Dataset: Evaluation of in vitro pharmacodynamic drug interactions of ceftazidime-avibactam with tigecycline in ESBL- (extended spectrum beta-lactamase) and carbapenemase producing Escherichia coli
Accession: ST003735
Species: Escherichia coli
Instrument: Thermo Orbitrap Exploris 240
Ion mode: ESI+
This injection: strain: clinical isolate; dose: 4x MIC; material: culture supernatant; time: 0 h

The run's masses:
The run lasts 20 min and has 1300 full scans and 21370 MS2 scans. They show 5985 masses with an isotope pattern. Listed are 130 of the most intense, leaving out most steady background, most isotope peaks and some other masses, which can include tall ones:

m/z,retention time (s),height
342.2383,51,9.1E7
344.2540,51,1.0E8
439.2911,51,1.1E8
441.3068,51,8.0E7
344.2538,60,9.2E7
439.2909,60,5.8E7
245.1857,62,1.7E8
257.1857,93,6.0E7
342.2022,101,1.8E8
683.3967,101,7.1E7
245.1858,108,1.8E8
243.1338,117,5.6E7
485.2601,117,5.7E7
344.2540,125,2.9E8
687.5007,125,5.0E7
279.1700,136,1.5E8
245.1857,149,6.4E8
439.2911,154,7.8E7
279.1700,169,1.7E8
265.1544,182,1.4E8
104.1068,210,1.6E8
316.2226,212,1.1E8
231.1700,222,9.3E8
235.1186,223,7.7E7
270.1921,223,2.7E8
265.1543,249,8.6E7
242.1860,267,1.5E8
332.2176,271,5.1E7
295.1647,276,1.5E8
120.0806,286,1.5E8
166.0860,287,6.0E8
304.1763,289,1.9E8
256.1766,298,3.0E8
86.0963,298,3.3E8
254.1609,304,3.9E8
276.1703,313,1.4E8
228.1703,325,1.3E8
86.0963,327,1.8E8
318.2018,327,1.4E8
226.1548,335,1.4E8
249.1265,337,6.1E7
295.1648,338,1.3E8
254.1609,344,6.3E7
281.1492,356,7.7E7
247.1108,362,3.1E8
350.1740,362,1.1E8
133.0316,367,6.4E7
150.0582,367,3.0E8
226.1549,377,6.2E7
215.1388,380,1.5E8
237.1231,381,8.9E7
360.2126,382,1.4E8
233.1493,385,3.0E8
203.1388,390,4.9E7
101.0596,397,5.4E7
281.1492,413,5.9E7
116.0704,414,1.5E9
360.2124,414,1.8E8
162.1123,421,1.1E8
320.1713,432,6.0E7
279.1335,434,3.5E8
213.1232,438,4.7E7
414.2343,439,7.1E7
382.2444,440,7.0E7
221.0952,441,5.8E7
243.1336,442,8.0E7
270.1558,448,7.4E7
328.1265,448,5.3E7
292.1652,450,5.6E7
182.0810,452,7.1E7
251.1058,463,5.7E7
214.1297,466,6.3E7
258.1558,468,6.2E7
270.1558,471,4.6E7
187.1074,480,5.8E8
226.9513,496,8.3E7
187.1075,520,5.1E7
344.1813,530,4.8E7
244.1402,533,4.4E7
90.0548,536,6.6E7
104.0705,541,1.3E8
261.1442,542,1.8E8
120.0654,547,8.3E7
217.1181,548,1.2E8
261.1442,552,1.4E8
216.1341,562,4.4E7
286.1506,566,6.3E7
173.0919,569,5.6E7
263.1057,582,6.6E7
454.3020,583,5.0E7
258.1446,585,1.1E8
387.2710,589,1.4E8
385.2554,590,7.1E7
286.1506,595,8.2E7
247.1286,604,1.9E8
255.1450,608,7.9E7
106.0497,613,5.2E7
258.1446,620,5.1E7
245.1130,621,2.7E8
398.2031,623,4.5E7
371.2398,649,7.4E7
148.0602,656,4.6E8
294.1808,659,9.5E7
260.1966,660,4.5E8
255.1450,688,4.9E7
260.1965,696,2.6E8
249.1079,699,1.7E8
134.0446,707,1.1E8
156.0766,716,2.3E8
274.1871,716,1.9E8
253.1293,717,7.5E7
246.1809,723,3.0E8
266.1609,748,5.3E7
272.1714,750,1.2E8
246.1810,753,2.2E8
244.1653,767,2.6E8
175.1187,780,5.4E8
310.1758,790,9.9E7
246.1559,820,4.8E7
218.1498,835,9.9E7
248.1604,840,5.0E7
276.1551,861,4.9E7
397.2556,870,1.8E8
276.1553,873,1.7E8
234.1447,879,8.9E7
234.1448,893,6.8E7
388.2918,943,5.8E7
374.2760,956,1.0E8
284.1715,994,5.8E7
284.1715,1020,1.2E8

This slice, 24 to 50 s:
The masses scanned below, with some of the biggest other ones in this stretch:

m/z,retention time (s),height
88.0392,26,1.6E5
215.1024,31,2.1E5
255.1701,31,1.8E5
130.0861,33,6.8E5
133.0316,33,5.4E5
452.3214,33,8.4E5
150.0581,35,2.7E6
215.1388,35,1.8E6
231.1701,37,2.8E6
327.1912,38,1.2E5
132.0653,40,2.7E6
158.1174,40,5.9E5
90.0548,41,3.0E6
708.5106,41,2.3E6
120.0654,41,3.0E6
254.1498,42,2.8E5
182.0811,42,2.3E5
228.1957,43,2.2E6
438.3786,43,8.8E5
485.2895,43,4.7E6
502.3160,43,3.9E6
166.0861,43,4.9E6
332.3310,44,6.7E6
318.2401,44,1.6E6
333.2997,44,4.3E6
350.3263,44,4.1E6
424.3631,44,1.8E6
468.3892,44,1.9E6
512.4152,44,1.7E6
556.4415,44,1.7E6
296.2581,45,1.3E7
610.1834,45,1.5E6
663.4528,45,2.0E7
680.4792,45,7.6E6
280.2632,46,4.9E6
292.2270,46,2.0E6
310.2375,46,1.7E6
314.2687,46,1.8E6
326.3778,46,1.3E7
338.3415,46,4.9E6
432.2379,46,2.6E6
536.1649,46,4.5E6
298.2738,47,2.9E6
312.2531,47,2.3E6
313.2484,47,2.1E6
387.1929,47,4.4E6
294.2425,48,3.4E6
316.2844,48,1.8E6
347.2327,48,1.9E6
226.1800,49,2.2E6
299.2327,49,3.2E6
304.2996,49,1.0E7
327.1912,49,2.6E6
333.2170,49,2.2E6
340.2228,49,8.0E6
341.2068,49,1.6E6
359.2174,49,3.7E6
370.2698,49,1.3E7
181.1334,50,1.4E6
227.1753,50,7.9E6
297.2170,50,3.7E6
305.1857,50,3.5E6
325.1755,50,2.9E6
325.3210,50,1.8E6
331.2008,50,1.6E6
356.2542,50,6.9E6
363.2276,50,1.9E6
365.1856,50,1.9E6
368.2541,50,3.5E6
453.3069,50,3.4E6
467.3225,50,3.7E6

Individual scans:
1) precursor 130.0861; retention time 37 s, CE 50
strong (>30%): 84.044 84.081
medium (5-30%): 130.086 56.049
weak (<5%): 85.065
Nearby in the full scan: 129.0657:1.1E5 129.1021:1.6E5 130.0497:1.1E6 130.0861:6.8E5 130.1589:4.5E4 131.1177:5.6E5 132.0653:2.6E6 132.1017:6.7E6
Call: Tentatively Pipecolic acid, O=C(O)C1CCCCN1 (C6H11NO2, [M+H]+). The spectrum may be mixed.
Possible structures for C6H11NO2 [M+H]+ (probability): Pipecolic acid, O=C(O)C1CCCCN1: 70%; none of these: 30%
Assigned peaks: 130.086 = precursor; 84.081 = C5H10N+ (CH2O2 lost); 84.044 = C4H6NO+ (C2H6O lost); 56.049 = C3H6N+ (C3H6O2 lost)

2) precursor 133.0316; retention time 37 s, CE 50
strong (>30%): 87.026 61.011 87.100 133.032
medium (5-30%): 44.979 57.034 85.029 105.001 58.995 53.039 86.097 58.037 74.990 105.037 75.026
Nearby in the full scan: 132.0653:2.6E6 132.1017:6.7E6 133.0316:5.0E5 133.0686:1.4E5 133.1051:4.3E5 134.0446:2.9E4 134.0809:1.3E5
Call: C5H9O2S+; most likely C5H8O2S as [M+H]+. No structure assigned. The spectrum may be mixed.
Possible structures for C5H8O2S [M+H]+ (probability): 3-methylsulfanyloxolan-2-one, CSC1CCOC1=O: 19%; none of these: 81%
Assigned peaks: 133.032 = precursor; 105.037 = C4H9OS+ (CO lost); 105.001 = C3H5O2S+ (C2H4 lost); 87.026 = C4H7S+ (CH2O2 lost); 85.029 = C4H5O2+ (CH4S lost); 75.026 = C3H7S+ (C2H2O2 lost); 74.990 = C2H3OS+ (C3H6O lost); 61.011 = C2H5S+ (C3H4O2 lost); 58.995 = C2H3S+ (C3H6O2 lost); 57.034 = C3H5O+ (C2H4OS lost); 53.039 = C4H5+ (CH4O2S lost); 44.979 = CHS+ (C4H8O2 lost)

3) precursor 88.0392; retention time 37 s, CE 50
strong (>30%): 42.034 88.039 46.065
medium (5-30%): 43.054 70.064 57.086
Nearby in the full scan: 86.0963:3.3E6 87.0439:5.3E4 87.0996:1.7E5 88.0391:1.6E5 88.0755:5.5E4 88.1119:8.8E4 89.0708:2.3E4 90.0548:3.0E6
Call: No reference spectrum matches. No formula scored well. Mass differences fit CH2O2 to 42.034. Fragments with one fitting formula: 42.034 C2H4N+.

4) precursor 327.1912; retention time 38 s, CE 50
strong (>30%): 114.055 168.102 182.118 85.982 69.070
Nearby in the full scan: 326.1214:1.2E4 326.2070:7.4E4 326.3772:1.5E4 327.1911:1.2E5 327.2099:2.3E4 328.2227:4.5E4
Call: Tentative composition C16H27N2O5+.
Assigned peaks: 182.118 = C10H16NO2+; 168.102 = C9H14NO2+; 114.055 = C5H8NO2+; 69.070 = C5H9+

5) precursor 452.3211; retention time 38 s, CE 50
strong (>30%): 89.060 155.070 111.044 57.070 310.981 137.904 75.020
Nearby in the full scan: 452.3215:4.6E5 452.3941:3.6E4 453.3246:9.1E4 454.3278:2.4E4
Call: [M+NH4]+ of C22H42O8; probably Bis[2-(2-butoxyethoxy)ethyl] hexandioate, CCCCOCCOCCOC(=O)CCCCC(=O)OCCOCCOCCCC or a near isomer.
Possible structures for C22H42O8 [M+NH4]+ (probability): Bis[2-(2-butoxyethoxy)ethyl] hexandioate, CCCCOCCOCCOC(=O)CCCCC(=O)OCCOCCOCCCC: 36%; bis[2-[2-(2-methylpropoxy)ethoxy]ethyl] hexanedioate, CC(C)COCCOCCOC(=O)CCCCC(=O)OCCOCCOCC(C)C: 4%; none of these: 60%
Assigned peaks: 155.070 = C8H11O3+; 111.044 = C6H7O2+; 89.060 = C4H9O2+; 57.070 = C4H9+

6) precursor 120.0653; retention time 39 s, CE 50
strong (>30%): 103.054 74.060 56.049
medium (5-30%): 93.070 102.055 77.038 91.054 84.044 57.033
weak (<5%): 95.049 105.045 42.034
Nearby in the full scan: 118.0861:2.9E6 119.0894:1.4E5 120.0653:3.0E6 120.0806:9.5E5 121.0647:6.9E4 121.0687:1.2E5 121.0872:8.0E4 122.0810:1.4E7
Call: The ion is C4H10NO3+.
Assigned peaks: 102.055 = C4H8NO2+ (H2O lost); 84.044 = C4H6NO+ (2 H2O lost); 74.060 = C3H8NO+ (CH2O2 lost); 57.033 = C3H5O+ (CH5NO2 lost); 56.049 = C3H6N+ (CH2O2 + H2O lost)

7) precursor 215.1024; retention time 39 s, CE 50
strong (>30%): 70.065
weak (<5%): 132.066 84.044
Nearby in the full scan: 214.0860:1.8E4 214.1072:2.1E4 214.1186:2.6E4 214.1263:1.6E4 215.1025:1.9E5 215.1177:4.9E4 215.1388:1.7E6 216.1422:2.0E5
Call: C9H15N2O4+; most likely C9H14N2O4 as [M+H]+. No structure assigned. The spectrum may be mixed.
Assigned peaks: 70.065 = C4H8N+

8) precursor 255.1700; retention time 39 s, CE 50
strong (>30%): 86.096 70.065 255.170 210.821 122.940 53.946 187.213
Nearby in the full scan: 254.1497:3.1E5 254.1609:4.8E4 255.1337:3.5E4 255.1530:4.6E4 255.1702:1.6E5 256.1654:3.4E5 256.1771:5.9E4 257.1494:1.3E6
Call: The ion is C13H23N2O3+. This scan alone may not settle the call.
Assigned peaks: 255.170 = precursor; 86.096 = C5H12N+; 70.065 = C4H8N+

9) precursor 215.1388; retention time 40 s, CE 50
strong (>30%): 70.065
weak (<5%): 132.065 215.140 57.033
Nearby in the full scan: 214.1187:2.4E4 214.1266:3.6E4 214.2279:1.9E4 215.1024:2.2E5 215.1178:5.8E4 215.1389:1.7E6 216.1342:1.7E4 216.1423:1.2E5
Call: [M+H]+ of C10H18N2O3; probably H-Pro-Val-OH, CC(C)C(NC(=O)C1CCCN1)C(=O)O or a near isomer.
Assigned peaks: 215.140 = precursor; 132.065 = C5H10NO3+ (C5H9N lost); 70.065 = C4H8N+

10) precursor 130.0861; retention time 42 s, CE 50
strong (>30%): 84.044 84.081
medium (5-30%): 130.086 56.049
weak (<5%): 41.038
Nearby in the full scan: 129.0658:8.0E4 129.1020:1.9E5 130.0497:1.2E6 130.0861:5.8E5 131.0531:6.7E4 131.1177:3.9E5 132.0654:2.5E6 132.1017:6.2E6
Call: The ion is C6H12NO2+. Possibly formed in the source.
Assigned peaks: 130.086 = precursor; 84.081 = C5H10N+ (CH2O2 lost); 84.044 = C4H6NO+ (C2H6O lost); 56.049 = C3H6N+ (C3H6O2 lost)

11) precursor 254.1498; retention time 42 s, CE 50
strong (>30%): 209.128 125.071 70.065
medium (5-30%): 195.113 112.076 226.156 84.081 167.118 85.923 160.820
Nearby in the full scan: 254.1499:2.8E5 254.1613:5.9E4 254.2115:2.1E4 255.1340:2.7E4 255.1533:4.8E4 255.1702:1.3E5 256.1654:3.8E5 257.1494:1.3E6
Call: The ion is C12H20N3O3+. Class: Carboxylic acids and derivatives.
Assigned peaks: 209.128 = C11H17N2O2+ (CH3NO lost); 195.113 = C10H15N2O2+ (C2H5NO lost); 167.118 = C9H15N2O+ (C3H5NO2 lost); 125.071 = C6H9N2O+; 112.076 = C6H10NO+; 84.081 = C5H10N+; 70.065 = C4H8N+

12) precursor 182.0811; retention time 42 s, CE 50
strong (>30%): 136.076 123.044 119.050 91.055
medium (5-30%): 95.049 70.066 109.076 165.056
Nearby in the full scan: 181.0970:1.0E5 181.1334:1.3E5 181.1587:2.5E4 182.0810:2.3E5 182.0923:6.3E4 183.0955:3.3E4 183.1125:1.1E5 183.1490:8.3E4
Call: C9H11NO3, seen as [M+H]+. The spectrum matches Tyrosine, NC(Cc1ccc(O)cc1)C(=O)O (MSI level 2).
Assigned peaks: 136.076 = C8H10NO+ (CH2O2 lost); 123.044 = C7H7O2+ (C2H5NO lost); 95.049 = C6H7O+ (C3H5NO2 lost); 91.055 = C7H7+ (C2H5NO3 lost)

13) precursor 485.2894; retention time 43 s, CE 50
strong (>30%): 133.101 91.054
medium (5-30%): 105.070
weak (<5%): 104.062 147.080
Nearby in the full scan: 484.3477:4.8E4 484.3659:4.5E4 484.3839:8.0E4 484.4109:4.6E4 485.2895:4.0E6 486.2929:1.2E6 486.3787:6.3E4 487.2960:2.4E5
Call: [M+H]+ of C29H40O6, probably CCCc1ccc(C2OC(C(O)CO)C3OC(c4ccc(CCC)cc4)OC(CCC)C3O2)cc1.
Possible structures for C29H40O6 [M+H]+ (probability): CCCc1ccc(C2OC(C(O)CO)C3OC(c4ccc(CCC)cc4)OC(CCC)C3O2)cc1: 87%; none of these: 13%
Assigned peaks: 133.101 = C10H13+; 105.070 = C8H9+; 91.054 = C7H7+ benzyl/tropylium

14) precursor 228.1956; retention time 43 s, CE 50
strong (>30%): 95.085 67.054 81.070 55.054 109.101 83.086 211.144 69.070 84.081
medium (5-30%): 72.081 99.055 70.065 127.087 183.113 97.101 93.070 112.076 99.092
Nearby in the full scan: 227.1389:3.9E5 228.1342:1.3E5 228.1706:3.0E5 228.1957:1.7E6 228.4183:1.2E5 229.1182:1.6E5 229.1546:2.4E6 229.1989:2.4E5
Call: C13H26NO2+; most likely C13H25NO2 as [M+H]+. No structure assigned.
Possible structures for C13H25NO2 [M+H]+ (probability): 13-aminotridec-8-enoic acid, NCCCCC=CCCCCCCC(=O)O: 29%; 2-aminotridec-12-enoic acid, C=CCCCCCCCCCC(N)C(=O)O: 4%; 12-oxotridecanamide, CC(=O)CCCCCCCCCCC(N)=O: 3%; none of these: 64%
Assigned peaks: 112.076 = C6H10NO+; 109.101 = C8H13+; 97.101 = C7H13+; 95.085 = C7H11+; 93.070 = C7H9+; 84.081 = C5H10N+; 83.086 = C6H11+; 81.070 = C6H9+; 72.081 = C4H10N+; 70.065 = C4H8N+; 69.070 = C5H9+; 67.054 = C5H7+; 55.054 = C4H7+

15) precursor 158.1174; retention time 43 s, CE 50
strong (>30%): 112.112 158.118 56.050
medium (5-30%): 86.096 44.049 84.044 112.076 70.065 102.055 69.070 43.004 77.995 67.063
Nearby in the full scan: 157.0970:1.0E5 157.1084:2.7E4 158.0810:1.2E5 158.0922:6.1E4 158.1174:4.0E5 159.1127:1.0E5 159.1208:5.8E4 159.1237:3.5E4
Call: C8H16NO2+; most likely C8H15NO2 as [M+H]+. No structure assigned.
Possible structures for C8H15NO2 [M+H]+ (probability): 2-(ethenylamino)-4-methylpentanoic acid, C=CNC(CC(C)C)C(=O)O: 8%; 2-methyl-4-(2-methylpropyl)-1,3-oxazolidin-5-one, CC(C)CC1NC(C)OC1=O: 4%; none of these: 88%
Assigned peaks: 158.118 = precursor; 112.112 = C7H14N+ (CH2O2 lost); 112.076 = C6H10NO+ (C2H6O lost); 102.055 = C4H8NO2+ (C4H8 lost); 86.096 = C5H12N+ (C3H4O2 lost); 84.044 = C4H6NO+ (C4H10O lost); 70.065 = C4H8N+ (C4H8O2 lost); 69.070 = C5H9+ (C3H7NO2 lost); 56.050 = C3H6N+; 44.049 = C2H6N+

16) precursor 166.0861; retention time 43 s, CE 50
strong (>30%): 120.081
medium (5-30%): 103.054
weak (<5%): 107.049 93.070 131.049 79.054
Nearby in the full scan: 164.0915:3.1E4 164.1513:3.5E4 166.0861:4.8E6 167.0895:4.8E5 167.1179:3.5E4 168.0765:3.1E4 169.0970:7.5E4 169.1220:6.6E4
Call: Neutral formula C9H11NO2 ([M+H]+); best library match Phenylalanine, SMILES c1ccc(CC(N)C(=O)O)cc1.
Assigned peaks: 131.049 = C9H7O+ (H2O + NH3 lost); 120.081 = C8H10N+ (CH2O2 lost); 107.049 = C7H7O+ (C2H5NO lost); 103.054 = C8H7+ (CH5NO2 lost); 93.070 = C7H9+ (C2H3NO2 lost); 79.054 = C6H7+ (C3H5NO2 lost)

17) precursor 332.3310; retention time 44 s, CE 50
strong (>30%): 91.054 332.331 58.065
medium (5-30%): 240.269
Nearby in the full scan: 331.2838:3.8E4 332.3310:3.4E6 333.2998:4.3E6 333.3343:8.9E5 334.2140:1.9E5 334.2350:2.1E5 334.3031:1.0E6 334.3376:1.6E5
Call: Benzyl-dimethyl-tetradecylammonium, CCCCCCCCCCCCCC[N+](C)(C)Cc1ccccc1 or a close isomer (C23H42N, [M]+).
Assigned peaks: 332.331 = precursor; 240.269 = C16H34N+ (C7H8 lost); 91.054 = C7H7+; 58.065 = C3H8N+

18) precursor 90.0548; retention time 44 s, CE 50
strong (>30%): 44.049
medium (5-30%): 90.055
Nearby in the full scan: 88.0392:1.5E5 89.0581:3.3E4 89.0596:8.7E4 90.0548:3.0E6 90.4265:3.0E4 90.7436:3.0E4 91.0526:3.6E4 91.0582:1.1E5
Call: Tentatively Alanine, CC(N)C(=O)O (C3H7NO2, [M+H]+). Class: Carboxylic acids and derivatives.
Possible structures for C3H7NO2 [M+H]+ (probability): Alanine, CC(N)C(=O)O: 51%; Sarcosine, CNCC(=O)O: 13%; none of these: 36%
Assigned peaks: 90.055 = precursor; 44.049 = C2H6N+ (CH2O2 lost)

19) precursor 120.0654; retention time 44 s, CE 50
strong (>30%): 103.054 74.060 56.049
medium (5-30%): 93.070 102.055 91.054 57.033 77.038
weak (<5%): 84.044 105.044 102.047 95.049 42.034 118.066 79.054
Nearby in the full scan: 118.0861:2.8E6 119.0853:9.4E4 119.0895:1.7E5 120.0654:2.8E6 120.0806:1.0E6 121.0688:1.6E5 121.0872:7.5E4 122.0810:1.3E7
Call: The ion is C4H10NO3+.
Assigned peaks: 102.055 = C4H8NO2+ (H2O lost); 84.044 = C4H6NO+ (2 H2O lost); 74.060 = C3H8NO+ (CH2O2 lost); 57.033 = C3H5O+ (CH5NO2 lost); 56.049 = C3H6N+ (CH2O2 + H2O lost)

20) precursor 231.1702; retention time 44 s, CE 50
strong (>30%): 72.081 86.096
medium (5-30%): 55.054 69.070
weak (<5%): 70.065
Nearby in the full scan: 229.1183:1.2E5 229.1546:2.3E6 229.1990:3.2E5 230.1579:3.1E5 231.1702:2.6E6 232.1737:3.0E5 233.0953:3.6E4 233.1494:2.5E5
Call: Tentatively ValylIsoleucine, CCC(C)C(NC(=O)C(N)C(C)C)C(=O)O or a related isomer (C11H22N2O3, [M+H]+).
Assigned peaks: 86.096 = C5H12N+; 72.081 = C4H10N+; 69.070 = C5H9+; 55.054 = C4H7+

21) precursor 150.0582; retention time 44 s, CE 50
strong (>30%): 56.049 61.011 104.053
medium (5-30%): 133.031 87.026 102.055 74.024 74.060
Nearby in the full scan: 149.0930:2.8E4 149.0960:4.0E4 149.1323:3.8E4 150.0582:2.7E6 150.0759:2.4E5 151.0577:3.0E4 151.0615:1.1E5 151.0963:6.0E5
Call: C5H11NO2S, seen as [M+H]+. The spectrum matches Methionine, CSCCC(N)C(=O)O (MSI level 2).
Assigned peaks: 133.031 = C5H9O2S+ (NH3 lost); 104.053 = C4H10NS+ (CH2O2 lost); 102.055 = C4H8NO2+ (CH4S lost); 87.026 = C4H7S+ (CH5NO2 lost); 74.060 = C3H8NO+ (C2H4OS lost); 74.024 = C2H4NO2+ (C3H8S lost); 61.011 = C2H5S+ (C3H7NO2 lost); 56.049 = C3H6N+ (C2H6O2S lost)

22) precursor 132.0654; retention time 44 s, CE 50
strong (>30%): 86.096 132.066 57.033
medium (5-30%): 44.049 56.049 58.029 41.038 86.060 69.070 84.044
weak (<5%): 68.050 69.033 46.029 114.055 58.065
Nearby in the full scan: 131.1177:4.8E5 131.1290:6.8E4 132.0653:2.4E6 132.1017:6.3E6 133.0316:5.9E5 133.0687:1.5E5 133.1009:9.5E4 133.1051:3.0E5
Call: The ion is C5H10NO3+. The spectrum may be mixed.

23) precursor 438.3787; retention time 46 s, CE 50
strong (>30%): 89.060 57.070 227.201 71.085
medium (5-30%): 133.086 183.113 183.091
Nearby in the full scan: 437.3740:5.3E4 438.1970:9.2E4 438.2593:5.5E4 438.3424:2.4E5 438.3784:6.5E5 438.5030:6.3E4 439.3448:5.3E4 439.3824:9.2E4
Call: C23H52NO6+; most likely C23H48O6 as [M+NH4]+. No structure assigned.
Assigned peaks: 227.201 = C14H27O2+; 71.085 = C5H11+; 57.070 = C4H9+

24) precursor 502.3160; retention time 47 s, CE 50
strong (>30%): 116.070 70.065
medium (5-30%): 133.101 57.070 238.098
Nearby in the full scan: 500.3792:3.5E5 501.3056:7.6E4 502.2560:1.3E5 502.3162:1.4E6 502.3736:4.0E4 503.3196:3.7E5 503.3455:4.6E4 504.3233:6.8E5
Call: Comes out with scan 13, and the two masses fit one molecule, C29H40O6, as [M+H]+ there and [M+NH4]+ here. So this ion is probably C29H44NO6+.
Assigned peaks: 238.098 = C16H14O2+•; 133.101 = C10H13+; 116.070 = C5H10NO2+; 70.065 = C4H8N+; 57.070 = C4H9+

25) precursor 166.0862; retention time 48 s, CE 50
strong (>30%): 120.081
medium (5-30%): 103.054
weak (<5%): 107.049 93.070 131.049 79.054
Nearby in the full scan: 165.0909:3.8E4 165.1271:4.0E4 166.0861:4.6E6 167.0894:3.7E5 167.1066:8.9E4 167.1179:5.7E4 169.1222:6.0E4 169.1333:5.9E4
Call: [M+H]+, C9H11NO2, c1cccc(CC(N)C(=O)O)c1, Phenylalanine [level 2].
Assigned peaks: 131.049 = C9H7O+ (H2O + NH3 lost); 120.081 = C8H10N+ (CH2O2 lost); 107.049 = C7H7O+ (C2H5NO lost); 103.054 = C8H7+ (CH5NO2 lost); 93.070 = C7H9+ (C2H3NO2 lost); 79.054 = C6H7+ (C3H5NO2 lost)

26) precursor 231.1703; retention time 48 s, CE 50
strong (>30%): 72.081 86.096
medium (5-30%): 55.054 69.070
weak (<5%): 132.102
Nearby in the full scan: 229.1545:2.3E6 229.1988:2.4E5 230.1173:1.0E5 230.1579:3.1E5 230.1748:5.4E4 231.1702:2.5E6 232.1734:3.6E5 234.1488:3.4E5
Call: Formula C11H22N2O3, ion [M+H]+. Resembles ValylIsoleucine (C(C)(CC)C(NC(=O)C(N)C(C)C)C(=O)O) but not peak for peak; possibly an isomer. The spectrum does not separate it from Leucylvaline (CC(C)CC(N)C(=O)NC(C(=O)O)C(C)C).
Assigned peaks: 132.102 = C6H14NO2+ (C5H9NO lost); 86.096 = C5H12N+; 72.081 = C4H10N+; 55.054 = C4H7+

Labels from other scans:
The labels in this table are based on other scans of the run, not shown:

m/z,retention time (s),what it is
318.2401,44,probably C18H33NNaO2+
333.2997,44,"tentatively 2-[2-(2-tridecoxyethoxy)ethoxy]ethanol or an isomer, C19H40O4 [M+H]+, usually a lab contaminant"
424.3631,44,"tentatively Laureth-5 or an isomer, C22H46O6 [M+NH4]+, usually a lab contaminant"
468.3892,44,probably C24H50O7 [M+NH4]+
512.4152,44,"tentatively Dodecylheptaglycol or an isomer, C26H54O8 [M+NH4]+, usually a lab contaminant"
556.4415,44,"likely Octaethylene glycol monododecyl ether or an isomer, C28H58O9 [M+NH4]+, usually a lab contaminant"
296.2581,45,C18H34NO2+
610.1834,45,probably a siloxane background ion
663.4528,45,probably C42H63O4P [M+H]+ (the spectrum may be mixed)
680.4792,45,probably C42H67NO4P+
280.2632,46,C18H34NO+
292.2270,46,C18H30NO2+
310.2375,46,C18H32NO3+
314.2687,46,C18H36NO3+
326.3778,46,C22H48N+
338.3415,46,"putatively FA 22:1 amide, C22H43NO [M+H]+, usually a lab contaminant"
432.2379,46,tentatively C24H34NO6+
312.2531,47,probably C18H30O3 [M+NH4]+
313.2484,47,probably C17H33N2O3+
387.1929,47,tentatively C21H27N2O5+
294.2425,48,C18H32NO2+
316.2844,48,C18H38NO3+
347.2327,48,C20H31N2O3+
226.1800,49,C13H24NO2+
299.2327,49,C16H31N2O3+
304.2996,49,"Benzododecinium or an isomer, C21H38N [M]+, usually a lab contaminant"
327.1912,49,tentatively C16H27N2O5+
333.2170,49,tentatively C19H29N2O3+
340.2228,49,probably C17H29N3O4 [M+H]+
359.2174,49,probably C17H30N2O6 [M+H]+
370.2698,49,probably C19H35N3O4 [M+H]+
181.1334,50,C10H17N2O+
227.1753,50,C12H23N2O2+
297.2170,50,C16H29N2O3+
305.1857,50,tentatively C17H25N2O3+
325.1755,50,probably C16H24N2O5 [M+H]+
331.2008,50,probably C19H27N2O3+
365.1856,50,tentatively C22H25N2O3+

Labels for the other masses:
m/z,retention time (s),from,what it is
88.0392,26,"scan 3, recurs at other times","unassigned (perhaps background, or a peak's tail)"
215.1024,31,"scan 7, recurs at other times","probably C9H14N2O4 [M+H]+ (the spectrum may be mixed) (perhaps background, or a peak's tail)"
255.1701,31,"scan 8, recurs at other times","probably C13H23N2O3+ (perhaps background, or a peak's tail)"
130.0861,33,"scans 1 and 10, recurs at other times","tentatively Pipecolic acid, C6H11NO2 [M+H]+ (the spectrum may be mixed) (perhaps background, or a peak's tail)"
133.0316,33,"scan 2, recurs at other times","probably C5H8O2S [M+H]+ (the spectrum may be mixed) (perhaps background, or a peak's tail)"
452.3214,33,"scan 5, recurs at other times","likely Bis[2-(2-butoxyethoxy)ethyl] hexandioate or an isomer, C22H42O8 [M+NH4]+, usually a lab contaminant (perhaps background, or a peak's tail)"
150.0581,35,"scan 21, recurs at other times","putatively Methionine, C5H11NO2S [M+H]+ (perhaps background, or a peak's tail)"
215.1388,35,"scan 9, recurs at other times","likely H-Pro-Val-OH or an isomer, C10H18N2O3 [M+H]+ (perhaps background, or a peak's tail)"
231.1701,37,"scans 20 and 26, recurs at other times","tentatively ValylIsoleucine or an isomer, C11H22N2O3 [M+H]+ (perhaps background, or a peak's tail)"
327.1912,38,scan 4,tentatively C16H27N2O5+
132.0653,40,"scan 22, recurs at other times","probably C5H10NO3+ (the spectrum may be mixed) (perhaps background, or a peak's tail)"
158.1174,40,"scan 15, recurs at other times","probably C8H15NO2 [M+H]+ (perhaps background, or a peak's tail)"
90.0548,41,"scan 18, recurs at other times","tentatively Alanine, C3H7NO2 [M+H]+ (perhaps background, or a peak's tail)"
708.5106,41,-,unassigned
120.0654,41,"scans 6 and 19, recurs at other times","C4H10NO3+ (perhaps background, or a peak's tail)"
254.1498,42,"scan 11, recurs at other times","C12H20N3O3+ (perhaps background, or a peak's tail)"
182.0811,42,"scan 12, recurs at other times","putatively Tyrosine, C9H11NO3 [M+H]+ (perhaps background, or a peak's tail)"
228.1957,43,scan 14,probably C13H25NO2 [M+H]+
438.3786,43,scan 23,probably C23H48O6 [M+NH4]+
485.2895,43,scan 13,"likely CCCc1ccc(C2OC(C(O)CO)C3OC(c4ccc(CCC)cc4)OC(CCC)C3O2)cc1, C29H40O6 [M+H]+"
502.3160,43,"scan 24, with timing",probably [M+NH4]+ of the molecule that gives 485.2895 (C29H40O6)
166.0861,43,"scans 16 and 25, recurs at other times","putatively Phenylalanine, C9H11NO2 [M+H]+ (perhaps background, or a peak's tail)"
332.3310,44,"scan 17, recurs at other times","Benzyl-dimethyl-tetradecylammonium or an isomer, C23H42N [M]+, usually a lab contaminant (perhaps background, or a peak's tail)"
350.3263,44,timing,"probably [M+NH4]+ of the molecule that gives 333.2997 (tentatively 2-[2-(2-tridecoxyethoxy)ethoxy]ethanol or an isomer), usually a lab contaminant"
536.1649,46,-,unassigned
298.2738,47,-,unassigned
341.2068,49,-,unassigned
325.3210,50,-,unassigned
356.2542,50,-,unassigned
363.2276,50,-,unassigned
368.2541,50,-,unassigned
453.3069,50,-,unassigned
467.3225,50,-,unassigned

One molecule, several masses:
- At 43 s, 2 masses probably come from one molecule, likely CCCc1ccc(C2OC(C(O)CO)C3OC(c4ccc(CCC)cc4)OC(CCC)C3O2)cc1 (C29H40O6): 485.2895 [M+H]+ and 502.3160 [M+NH4]+.
- At 44 s, 2 masses probably come from one molecule, tentatively 2-[2-(2-tridecoxyethoxy)ethoxy]ethanol or an isomer (C19H40O4), usually a lab contaminant: 333.2997 [M+H]+ and 350.3263 [M+NH4]+.